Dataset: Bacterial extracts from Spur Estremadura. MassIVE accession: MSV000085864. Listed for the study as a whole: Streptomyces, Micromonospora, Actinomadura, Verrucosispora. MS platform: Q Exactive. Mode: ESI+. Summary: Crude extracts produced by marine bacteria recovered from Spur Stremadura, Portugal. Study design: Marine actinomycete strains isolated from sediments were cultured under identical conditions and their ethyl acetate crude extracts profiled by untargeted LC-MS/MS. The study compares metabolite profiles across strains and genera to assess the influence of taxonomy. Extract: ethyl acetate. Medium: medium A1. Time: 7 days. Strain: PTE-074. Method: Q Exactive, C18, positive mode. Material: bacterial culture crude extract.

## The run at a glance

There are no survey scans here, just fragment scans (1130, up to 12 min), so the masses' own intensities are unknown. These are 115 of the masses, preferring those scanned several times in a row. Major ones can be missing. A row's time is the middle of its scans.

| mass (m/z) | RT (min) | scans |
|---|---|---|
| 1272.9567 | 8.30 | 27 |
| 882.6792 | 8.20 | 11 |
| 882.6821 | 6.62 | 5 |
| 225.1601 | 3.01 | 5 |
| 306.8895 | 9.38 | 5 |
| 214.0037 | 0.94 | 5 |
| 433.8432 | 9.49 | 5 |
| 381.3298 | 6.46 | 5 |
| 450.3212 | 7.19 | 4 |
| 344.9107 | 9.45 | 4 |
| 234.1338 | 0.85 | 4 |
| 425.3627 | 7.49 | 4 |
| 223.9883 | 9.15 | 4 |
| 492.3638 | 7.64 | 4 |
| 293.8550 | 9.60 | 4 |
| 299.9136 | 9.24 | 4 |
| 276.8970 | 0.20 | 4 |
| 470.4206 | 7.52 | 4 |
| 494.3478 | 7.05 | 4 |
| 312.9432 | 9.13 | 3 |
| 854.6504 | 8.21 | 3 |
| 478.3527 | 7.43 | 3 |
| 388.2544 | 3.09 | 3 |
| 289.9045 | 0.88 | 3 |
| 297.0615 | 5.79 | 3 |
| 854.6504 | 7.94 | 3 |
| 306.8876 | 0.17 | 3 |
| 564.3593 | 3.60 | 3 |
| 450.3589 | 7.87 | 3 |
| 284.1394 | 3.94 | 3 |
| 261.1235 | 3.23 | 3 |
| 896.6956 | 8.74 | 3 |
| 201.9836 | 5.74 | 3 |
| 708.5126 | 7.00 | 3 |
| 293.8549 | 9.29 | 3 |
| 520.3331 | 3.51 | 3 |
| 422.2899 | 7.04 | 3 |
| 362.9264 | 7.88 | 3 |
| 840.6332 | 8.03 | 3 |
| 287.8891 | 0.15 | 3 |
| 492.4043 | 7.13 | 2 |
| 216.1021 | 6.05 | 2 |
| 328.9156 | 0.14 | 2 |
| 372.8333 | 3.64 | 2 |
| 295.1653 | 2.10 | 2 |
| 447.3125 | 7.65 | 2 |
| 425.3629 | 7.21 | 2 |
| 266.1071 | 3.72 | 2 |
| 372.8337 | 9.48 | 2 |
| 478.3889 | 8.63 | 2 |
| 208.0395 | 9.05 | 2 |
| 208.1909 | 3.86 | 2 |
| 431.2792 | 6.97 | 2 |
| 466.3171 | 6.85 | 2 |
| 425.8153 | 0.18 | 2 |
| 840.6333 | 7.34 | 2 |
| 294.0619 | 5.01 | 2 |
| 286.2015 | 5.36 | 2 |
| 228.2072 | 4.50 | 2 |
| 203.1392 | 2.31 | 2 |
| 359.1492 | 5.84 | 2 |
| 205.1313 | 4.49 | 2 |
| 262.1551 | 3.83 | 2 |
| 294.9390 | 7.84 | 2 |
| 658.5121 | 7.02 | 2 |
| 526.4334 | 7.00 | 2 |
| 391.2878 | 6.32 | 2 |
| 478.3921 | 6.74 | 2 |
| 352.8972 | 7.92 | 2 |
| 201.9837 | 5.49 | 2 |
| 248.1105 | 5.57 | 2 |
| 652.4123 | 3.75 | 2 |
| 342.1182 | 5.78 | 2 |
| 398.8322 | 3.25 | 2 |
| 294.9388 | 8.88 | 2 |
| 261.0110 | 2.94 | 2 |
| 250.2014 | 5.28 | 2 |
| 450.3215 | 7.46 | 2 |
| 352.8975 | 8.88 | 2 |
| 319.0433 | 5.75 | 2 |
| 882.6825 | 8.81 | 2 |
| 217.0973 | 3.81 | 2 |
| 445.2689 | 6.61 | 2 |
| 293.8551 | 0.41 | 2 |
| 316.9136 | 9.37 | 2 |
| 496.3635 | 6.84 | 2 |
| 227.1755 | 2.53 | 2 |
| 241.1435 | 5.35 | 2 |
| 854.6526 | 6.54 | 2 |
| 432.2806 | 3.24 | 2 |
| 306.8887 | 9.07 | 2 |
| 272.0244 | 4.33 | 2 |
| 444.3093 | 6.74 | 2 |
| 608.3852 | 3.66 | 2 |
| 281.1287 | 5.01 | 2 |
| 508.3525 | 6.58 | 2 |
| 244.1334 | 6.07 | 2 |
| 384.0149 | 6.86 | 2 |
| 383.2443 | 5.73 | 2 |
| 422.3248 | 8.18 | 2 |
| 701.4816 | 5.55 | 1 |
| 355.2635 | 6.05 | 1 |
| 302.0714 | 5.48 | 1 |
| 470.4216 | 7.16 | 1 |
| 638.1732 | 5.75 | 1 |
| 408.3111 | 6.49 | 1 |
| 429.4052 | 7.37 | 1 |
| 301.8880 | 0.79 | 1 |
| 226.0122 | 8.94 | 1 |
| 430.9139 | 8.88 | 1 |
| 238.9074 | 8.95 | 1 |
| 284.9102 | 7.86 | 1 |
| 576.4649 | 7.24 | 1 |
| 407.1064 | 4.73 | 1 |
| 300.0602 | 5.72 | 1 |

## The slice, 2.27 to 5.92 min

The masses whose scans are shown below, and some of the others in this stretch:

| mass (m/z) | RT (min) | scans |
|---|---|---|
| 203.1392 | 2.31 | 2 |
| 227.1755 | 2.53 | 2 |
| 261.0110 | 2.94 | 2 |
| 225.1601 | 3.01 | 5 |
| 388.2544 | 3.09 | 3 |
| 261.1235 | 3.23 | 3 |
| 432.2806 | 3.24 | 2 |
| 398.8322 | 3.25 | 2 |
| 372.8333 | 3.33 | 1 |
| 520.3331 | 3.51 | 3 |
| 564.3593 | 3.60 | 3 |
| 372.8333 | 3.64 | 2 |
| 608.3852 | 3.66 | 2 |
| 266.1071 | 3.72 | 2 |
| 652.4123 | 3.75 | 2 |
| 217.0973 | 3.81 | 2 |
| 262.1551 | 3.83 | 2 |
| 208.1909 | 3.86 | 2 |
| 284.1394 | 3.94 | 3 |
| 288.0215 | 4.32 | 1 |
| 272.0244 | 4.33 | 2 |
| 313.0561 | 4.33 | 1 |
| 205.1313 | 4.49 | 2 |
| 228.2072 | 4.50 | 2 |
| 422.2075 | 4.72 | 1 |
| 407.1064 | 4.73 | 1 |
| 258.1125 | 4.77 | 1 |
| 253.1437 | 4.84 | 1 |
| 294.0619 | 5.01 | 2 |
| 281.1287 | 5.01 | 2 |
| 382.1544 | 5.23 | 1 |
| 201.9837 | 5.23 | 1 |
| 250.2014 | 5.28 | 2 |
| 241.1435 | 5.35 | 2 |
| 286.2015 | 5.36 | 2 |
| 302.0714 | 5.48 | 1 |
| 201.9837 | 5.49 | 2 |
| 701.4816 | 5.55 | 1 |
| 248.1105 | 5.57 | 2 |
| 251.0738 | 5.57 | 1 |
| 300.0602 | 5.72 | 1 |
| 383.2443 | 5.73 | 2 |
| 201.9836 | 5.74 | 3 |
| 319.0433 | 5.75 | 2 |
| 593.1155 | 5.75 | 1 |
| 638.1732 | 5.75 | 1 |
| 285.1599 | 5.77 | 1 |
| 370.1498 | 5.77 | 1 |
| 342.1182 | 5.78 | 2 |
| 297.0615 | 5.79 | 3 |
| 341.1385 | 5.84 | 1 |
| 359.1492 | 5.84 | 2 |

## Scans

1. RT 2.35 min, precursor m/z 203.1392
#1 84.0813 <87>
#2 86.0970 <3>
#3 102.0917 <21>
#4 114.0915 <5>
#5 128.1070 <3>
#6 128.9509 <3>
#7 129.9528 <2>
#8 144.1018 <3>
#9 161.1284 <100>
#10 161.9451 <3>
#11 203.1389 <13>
Ion C9H19N2O3+, likely [M+H]+ of C9H18N2O3; structure open. Confidence 0.91. Likely class: Carboxylic acids and derivatives.
Ranked candidates for C9H18N2O3 [M+H]+:
  CC(=O)NCCCCCN(O)C(C)=O (in silico): 21%
  other: 79%
Peaks:
  203.1389 C9H19N2O3+ (precursor)
  161.1284 C7H17N2O2+ loss of C2H2O
  114.0915 C6H12NO+ loss of C3H7NO2
  102.0917 C5H12NO+
  84.0813 C5H10N+

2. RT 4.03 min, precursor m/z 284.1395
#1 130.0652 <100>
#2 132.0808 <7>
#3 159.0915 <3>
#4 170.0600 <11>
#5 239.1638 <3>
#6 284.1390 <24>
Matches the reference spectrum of cyclo(L-Trp-L-Pro). Formula C16H17N3O2, ion [M+H]+, structure O=C1NC(Cc2c[nH]c3ccccc23)C(=O)N2CCCC12. Belongs to Carboxylic acids and derivatives.
Peaks:
  284.1390 C16H18N3O2+ (precursor)
  170.0600 C11H8NO+
  159.0915 C10H11N2+ tryptophan immonium
  132.0808 C9H10N+ (*Cc1c[nH]c2ccccc12)
  130.0652 C9H8N+ indolylmethyl (quinolinium)

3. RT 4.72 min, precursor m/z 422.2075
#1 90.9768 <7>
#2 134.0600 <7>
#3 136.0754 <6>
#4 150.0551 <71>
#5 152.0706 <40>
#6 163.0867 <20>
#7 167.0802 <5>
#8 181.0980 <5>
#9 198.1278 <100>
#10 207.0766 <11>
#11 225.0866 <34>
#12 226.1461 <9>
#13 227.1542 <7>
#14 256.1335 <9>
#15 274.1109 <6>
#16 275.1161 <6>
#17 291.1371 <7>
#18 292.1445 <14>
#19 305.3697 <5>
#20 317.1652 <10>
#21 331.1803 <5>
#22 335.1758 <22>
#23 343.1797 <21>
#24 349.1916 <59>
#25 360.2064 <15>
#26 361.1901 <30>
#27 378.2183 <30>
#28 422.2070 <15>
Ion C24H28N3O4+, likely [M+H]+ of C24H27N3O4; structure open. Confidence 0.93.
Peaks:
  422.2070 C24H28N3O4+ (precursor)
  378.2183 C23H28N3O2+ loss of CO2
  361.1901 C23H25N2O2+ loss of CH3NO2
  360.2064 C23H26N3O+ loss of CH2O3
  349.1916 C22H25N2O2+ loss of C2H3NO2
  343.1797 C23H23N2O+ loss of CH5NO3
  335.1758 C21H23N2O2+ loss of C3H5NO2
  331.1803 C22H23N2O+ loss of C2H5NO3
  317.1652 C21H21N2O+
  292.1445 C18H18N3O+
  256.1335 C16H18NO2+
  227.1542 C15H19N2+
  225.0866 C10H13N2O4+
  207.0766 C10H11N2O3+
  198.1278 C14H16N+
  181.0980 C9H13N2O2+
  163.0867 C9H11N2O+
  152.0706 C8H10NO2+
  150.0551 C8H8NO2+
  136.0754 C8H10NO+
  134.0600 C8H8NO+

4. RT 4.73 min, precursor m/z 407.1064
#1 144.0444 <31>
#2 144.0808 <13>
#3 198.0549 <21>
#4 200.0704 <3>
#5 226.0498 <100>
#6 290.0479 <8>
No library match. Tentative formulas, best first: C16H20N2NaO9+, score 0.68; C22H19N2O4S+, score 0.25. If right, neutral C16H20N2O9, [M+Na]+. If C16H20N2NaO9+: fragments: 290.0479 C8H13NNaO9+, 226.0498 C13H8NO3+, 198.0549 C12H8NO2+, 144.0808 C10H10N+, 144.0444 C9H6NO+.

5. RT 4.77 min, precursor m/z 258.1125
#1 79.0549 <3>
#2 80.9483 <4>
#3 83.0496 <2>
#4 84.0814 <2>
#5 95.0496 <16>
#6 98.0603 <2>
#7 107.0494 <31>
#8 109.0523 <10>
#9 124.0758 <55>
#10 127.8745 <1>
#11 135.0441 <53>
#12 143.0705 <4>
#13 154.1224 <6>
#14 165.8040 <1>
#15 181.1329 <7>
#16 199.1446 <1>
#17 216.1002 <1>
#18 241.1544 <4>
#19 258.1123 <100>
Ion C15H16NO3+, likely [M+H]+ of C15H15NO3; structure open. Confidence 0.97.
Peaks:
  258.1123 C15H16NO3+ (precursor)
  143.0705 C7H11O3+
  135.0441 C8H7O2+
  124.0758 C7H10NO+
  107.0494 C7H7O+
  95.0496 C6H7O+
  83.0496 C5H7O+
  79.0549 C6H7+

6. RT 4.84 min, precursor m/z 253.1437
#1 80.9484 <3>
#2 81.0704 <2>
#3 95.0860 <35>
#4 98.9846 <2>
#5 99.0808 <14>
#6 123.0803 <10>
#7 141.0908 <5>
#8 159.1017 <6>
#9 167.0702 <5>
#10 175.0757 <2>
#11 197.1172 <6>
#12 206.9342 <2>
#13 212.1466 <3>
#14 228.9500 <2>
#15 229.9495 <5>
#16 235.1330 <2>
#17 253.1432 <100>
Ion C14H21O4+, likely [M+H]+ of C14H20O4; structure open. Confidence 0.88.
Peaks:
  253.1432 C14H21O4+ (precursor)
  235.1330 C14H19O3+ loss of H2O
  197.1172 C11H17O3+ loss of C3H4O
  175.0757 C11H11O2+
  167.0702 C9H11O3+ loss of C5H10O
  159.1017 C8H15O3+ loss of C6H6O
  141.0908 C8H13O2+
  123.0803 C8H11O+
  99.0808 C6H11O+
  95.0860 C7H11+
  81.0704 C6H9+

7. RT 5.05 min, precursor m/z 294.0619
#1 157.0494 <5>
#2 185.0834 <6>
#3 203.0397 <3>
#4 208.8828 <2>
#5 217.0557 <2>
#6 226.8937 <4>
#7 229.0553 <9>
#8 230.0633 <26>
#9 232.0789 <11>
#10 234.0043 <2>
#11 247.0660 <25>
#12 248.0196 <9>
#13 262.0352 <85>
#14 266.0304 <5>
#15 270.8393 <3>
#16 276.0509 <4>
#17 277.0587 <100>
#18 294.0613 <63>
Ion C14H16NO2S2+, likely [M+H]+ of C14H15NO2S2; structure open. Confidence 0.87.
Peaks:
  294.0613 C14H16NO2S2+ (precursor)
  277.0587 C14H15NOS2+•
  276.0509 C14H14NOS2+ loss of H2O
  266.0304 C12H12NO2S2+ loss of C2H4
  262.0352 C13H12NOS2+ loss of CH4O
  248.0196 C12H10NOS2+ loss of C2H6O
  247.0660 C13H13NO2S+•
  232.0789 C13H14NOS+ loss of CH2OS
  230.0633 C13H12NOS+ loss of CH4OS

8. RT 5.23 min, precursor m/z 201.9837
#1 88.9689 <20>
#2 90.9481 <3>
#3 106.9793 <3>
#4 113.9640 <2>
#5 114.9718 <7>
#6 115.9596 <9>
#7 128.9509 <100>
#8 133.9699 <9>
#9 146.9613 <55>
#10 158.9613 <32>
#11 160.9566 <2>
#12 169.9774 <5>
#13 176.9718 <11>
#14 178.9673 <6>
Likely inorganic or metal-containing ion. Confidence 0.80.

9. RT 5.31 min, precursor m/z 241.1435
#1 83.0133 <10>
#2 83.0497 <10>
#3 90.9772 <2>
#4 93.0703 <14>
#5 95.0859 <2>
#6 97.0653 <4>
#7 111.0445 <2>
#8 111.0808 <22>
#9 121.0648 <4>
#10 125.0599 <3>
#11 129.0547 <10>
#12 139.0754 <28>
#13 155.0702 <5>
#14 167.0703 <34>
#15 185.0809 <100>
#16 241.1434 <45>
Ion C13H21O4+, likely [M+H]+ of C13H20O4; structure open. Confidence 0.96.
Peaks:
  241.1434 C13H21O4+ (precursor)
  185.0809 C9H13O4+ loss of C4H8
  167.0703 C9H11O3+ loss of C4H10O
  155.0702 C8H11O3+ loss of C5H10O
  139.0754 C8H11O2+
  129.0547 C6H9O3+
  111.0808 C7H11O+
  97.0653 C6H9O+
  93.0703 C7H9+
  83.0497 C5H7O+
  83.0133 C4H3O2+

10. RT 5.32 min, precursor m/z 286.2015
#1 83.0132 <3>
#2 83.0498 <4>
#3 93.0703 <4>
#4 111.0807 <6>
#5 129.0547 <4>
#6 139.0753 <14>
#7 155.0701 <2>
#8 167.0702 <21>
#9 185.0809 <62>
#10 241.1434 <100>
Composition C15H28NO4+; not identified further. Confidence 1.00.
Peaks:
  241.1434 C13H21O4+ loss of C2H7N
  185.0809 C9H13O4+
  139.0753 C8H11O2+
  111.0807 C7H11O+
  93.0703 C7H9+
  83.0498 C5H7O+

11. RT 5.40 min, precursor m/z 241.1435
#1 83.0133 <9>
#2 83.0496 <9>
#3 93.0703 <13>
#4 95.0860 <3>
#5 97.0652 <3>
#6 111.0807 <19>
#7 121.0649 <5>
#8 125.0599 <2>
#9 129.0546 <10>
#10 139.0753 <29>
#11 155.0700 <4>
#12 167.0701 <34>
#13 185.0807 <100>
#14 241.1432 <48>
Composition C13H21O4+; not identified further. Confidence 1.00.
Peaks:
  241.1432 C13H21O4+ (precursor)
  185.0807 C9H13O4+ loss of C4H8
  167.0701 C9H11O3+ loss of C4H10O
  139.0753 C8H11O2+
  129.0546 C6H9O3+
  121.0649 C8H9O+
  111.0807 C7H11O+
  93.0703 C7H9+
  83.0496 C5H7O+
  83.0133 C4H3O2+

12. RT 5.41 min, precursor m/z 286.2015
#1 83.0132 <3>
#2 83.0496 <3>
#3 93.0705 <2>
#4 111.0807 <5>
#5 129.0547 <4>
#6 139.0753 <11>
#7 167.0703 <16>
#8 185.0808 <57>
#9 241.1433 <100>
Composition C15H28NO4+; not identified further. Confidence 1.00.
Peaks:
  241.1433 C13H21O4+ loss of C2H7N
  185.0808 C9H13O4+
  139.0753 C8H11O2+
  111.0807 C7H11O+

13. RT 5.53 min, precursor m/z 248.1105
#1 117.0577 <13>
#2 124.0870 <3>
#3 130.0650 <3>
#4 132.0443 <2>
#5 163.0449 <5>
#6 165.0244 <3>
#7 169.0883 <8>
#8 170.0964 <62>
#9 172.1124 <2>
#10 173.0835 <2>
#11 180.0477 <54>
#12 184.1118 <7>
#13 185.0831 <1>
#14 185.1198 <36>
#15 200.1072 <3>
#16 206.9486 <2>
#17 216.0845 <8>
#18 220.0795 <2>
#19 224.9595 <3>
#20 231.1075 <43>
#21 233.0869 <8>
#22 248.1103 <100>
Ion C14H18NOS+, likely [M+H]+ of C14H17NOS; structure open. Confidence 0.90. Likely class: Indoles and derivatives.
Peaks:
  248.1103 C14H18NOS+ (precursor)
  233.0869 C13H15NOS+•
  231.1075 C14H17NS+•
  216.0845 C13H14NS+ loss of CH4O
  200.1072 C13H14NO+ loss of CH4S
  185.1198 C13H15N+•
  184.1118 C13H14N+ loss of CH4OS
  180.0477 C9H10NOS+ loss of C5H8
  170.0964 C12H12N+ loss of C2H6OS
  169.0883 C12H11N+•
  130.0650 C9H8N+
  117.0577 C8H7N+•

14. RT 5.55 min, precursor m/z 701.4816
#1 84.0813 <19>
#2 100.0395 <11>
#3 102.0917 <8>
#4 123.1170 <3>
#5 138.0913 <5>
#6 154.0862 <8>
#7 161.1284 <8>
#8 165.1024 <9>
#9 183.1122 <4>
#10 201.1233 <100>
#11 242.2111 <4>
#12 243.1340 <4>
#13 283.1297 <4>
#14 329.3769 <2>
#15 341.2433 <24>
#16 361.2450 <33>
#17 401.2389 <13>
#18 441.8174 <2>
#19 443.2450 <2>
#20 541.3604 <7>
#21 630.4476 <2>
Ion C34H65N6O9+, likely [M+H]+ of C34H64N6O9; structure open. Confidence 0.98. Likely class: Fatty Acyls.
Ranked candidates for C34H64N6O9 [M+H]+:
  CCC(C)CCCCC(=O)N(O)CCCCCNC(=O)CCC(=O)N(O)CCCCCNC(=O)CCC(=O)N(O)CCCCCNC(C)=O (in silico): 11%
  CCCCCCCCC(=O)N(O)CCCCCNC(=O)CCC(=O)N(O)CCCCCNC(=O)CCC(=O)N(O)CCCCCNC(C)=O (in silico): 3%
  other: 86%
Peaks:
  541.3604 C27H49N4O7+
  401.2389 C18H33N4O6+
  361.2450 C16H33N4O5+
  341.2433 C18H33N2O4+
  243.1340 C11H19N2O4+
  201.1233 C9H17N2O3+
  165.1024 C9H13N2O+
  161.1284 C7H17N2O2+
  154.0862 C8H12NO2+
  138.0913 C8H12NO+
  102.0917 C5H12NO+
  100.0395 C4H6NO2+
  84.0813 C5H10N+

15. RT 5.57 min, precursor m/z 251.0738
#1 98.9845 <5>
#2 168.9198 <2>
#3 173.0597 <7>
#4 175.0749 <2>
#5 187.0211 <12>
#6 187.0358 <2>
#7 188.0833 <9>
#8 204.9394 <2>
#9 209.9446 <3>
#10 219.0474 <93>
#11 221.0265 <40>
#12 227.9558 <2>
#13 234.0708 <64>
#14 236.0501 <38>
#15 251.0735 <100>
Composition C13H15O3S+; not identified further. Confidence 0.98.
Peaks:
  251.0735 C13H15O3S+ (precursor)
  236.0501 C12H12O3S+•
  234.0708 C13H14O2S+•
  221.0265 C11H9O3S+ loss of C2H6
  219.0474 C12H11O2S+ loss of CH4O
  187.0211 C11H7OS+
  173.0597 C11H9O2+ loss of C2H6OS

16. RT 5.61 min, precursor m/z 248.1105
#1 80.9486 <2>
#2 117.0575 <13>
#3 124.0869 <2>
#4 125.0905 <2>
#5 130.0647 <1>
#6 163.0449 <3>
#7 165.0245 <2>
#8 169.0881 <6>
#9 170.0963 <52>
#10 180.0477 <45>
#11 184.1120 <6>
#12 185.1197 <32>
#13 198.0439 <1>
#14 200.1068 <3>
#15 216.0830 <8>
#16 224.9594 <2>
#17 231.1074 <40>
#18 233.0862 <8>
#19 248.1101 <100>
Composition C14H18NOS+; not identified further. Confidence 0.96. Likely class: Indoles and derivatives.
Peaks:
  248.1101 C14H18NOS+ (precursor)
  233.0862 C13H15NOS+•
  231.1074 C14H17NS+•
  200.1068 C13H14NO+ loss of CH4S
  185.1197 C13H15N+•
  184.1120 C13H14N+ loss of CH4OS
  180.0477 C9H10NOS+ loss of C5H8
  170.0963 C12H12N+ loss of C2H6OS
  169.0881 C12H11N+•
  117.0575 C8H7N+•

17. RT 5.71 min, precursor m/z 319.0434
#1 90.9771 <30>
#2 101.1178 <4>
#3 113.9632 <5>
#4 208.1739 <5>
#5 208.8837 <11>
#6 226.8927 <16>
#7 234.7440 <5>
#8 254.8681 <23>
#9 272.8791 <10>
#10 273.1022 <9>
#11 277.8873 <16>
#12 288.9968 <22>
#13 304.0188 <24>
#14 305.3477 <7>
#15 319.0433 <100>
Likely inorganic or metal-containing ion. Confidence 0.80.

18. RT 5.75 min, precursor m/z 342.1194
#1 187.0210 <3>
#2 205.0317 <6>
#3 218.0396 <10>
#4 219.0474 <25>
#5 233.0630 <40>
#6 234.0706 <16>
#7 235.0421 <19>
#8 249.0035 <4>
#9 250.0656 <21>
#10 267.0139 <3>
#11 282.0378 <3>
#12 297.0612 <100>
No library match. Tentative formulas, best first: C16H24NO3S2+, score 0.36. Losses from the precursor: C2H7N to 297.0612.

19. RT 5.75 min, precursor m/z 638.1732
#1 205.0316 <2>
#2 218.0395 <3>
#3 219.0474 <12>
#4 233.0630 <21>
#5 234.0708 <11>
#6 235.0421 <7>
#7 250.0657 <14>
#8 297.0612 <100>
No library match. Tentative formulas, best first: C29H36NO11S2+, score 0.27.

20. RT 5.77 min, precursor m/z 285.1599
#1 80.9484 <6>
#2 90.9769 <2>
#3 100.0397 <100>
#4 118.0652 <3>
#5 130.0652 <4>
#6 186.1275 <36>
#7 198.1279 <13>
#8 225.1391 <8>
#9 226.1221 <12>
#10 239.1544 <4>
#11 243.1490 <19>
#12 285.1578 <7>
Ion C17H21N2O2+, likely [M+H]+ of C17H20N2O2; structure open. Confidence 0.89.
Peaks:
  285.1578 C17H21N2O2+ (precursor)
  243.1490 C15H19N2O+ loss of C2H2O
  226.1221 C15H16NO+ loss of C2H5NO
  225.1391 C15H17N2+ loss of C2H4O2
  198.1279 C14H16N+ loss of C3H5NO2
  186.1275 C13H16N+ loss of C4H5NO2
  130.0652 C9H8N+
  100.0397 C4H6NO2+

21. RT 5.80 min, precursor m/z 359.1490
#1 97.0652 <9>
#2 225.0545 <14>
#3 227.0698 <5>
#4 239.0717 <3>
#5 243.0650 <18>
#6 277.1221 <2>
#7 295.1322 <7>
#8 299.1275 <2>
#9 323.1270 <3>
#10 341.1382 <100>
Ion C20H23O6+, likely [M+H]+ of C20H22O6; structure open. Confidence 0.97.
Peaks:
  341.1382 C20H21O5+ loss of H2O
  295.1322 C19H19O3+ loss of CH2O2 + H2O
  243.0650 C14H11O4+
  227.0698 C14H11O3+
  225.0545 C14H9O3+
  97.0652 C6H9O+

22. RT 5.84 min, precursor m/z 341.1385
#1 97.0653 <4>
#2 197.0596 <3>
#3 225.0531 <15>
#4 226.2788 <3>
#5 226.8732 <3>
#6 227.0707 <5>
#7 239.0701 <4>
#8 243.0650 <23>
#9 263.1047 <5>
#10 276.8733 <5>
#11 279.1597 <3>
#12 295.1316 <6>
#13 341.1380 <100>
Elutes with scan 21, and the two masses fit one molecule, C20H22O6, as [M+H]+ there and [M+H-H2O]+ here. That would make the ion C20H21O5+.
Peaks:
  341.1380 C20H21O5+ (precursor)
  243.0650 C14H11O4+ loss of C6H10O
  239.0701 C15H11O3+
  227.0707 C14H11O3+
  197.0596 C13H9O2+
  97.0653 C6H9O+

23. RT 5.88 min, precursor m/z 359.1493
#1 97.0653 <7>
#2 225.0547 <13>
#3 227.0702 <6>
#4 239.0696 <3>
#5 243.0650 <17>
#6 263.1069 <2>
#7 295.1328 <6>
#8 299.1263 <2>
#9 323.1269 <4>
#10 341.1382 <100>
Ion C20H23O6+, likely [M+H]+ of C20H22O6; structure open. Confidence 0.97.
Peaks:
  341.1382 C20H21O5+ loss of H2O
  295.1328 C19H19O3+ loss of CH2O2 + H2O
  243.0650 C14H11O4+
  227.0702 C14H11O3+
  225.0547 C14H9O3+
  97.0653 C6H9O+

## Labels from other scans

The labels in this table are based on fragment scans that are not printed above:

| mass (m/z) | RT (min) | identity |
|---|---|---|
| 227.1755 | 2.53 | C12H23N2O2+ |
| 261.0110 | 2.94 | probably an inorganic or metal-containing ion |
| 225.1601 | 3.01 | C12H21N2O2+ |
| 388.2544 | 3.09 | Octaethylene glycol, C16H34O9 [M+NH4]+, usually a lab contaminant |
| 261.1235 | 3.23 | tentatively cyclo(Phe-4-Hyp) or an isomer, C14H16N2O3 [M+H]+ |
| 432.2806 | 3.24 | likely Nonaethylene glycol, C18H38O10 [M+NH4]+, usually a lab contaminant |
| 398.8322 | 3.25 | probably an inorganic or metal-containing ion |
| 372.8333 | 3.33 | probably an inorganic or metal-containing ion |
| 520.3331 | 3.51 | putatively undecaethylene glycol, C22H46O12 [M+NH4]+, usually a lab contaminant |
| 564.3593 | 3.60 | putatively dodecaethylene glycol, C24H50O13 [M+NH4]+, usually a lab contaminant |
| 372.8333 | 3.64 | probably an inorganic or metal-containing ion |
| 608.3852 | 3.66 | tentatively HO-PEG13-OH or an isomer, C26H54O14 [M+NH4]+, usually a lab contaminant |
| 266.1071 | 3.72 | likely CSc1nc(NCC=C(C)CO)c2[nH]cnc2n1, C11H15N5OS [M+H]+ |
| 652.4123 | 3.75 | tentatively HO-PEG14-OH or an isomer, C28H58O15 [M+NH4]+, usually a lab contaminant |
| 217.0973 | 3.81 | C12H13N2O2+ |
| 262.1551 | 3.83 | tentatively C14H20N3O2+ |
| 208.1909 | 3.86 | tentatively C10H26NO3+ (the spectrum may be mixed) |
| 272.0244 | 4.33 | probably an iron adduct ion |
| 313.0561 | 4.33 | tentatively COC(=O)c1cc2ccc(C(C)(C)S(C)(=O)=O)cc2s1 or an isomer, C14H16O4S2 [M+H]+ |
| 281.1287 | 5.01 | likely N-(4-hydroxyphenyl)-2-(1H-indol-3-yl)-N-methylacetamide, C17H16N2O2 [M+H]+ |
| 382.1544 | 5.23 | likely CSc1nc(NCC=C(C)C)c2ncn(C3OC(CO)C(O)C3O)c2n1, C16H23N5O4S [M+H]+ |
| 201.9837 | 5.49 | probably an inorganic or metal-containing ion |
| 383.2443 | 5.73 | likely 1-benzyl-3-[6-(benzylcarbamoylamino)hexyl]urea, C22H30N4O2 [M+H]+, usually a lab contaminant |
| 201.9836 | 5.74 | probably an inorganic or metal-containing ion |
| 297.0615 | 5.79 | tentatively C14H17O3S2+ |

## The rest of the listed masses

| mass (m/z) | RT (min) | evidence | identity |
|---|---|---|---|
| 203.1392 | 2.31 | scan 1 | probably C9H18N2O3 [M+H]+ |
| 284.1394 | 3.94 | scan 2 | putatively cyclo(L-Trp-L-Pro), C16H17N3O2 [M+H]+ |
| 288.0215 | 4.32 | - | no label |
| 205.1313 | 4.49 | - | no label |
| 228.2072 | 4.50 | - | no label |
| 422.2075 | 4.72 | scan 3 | probably C24H27N3O4 [M+H]+ |
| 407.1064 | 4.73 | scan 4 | no label |
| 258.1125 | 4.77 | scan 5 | probably C15H15NO3 [M+H]+ |
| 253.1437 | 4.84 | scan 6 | probably C14H20O4 [M+H]+ |
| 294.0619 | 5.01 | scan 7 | probably C14H15NO2S2 [M+H]+ |
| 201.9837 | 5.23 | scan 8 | probably an inorganic or metal-containing ion |
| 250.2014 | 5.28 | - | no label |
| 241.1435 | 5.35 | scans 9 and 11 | probably C13H20O4 [M+H]+ |
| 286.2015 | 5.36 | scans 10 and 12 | C15H28NO4+ |
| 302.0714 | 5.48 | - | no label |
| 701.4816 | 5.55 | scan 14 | probably C34H64N6O9 [M+H]+ |
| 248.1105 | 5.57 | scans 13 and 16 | probably C14H17NOS [M+H]+ |
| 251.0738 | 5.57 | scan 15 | C13H15O3S+ |
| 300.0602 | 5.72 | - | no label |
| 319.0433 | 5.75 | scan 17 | probably an inorganic or metal-containing ion |
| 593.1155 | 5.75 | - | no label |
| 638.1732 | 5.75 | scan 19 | no label |
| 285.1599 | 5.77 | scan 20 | probably C17H20N2O2 [M+H]+ |
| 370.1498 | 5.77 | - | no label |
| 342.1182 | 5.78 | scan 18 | no label |
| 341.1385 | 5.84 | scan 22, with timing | probably [M+H-H2O]+ of the molecule that gives 359.1492 (C20H22O6) |
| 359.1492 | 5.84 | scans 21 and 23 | probably C20H22O6 [M+H]+ |

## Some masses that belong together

- At 5.84 min, 2 masses probably come from one molecule, C20H22O6: 359.1492 [M+H]+ and 341.1385 [M+H-H2O]+.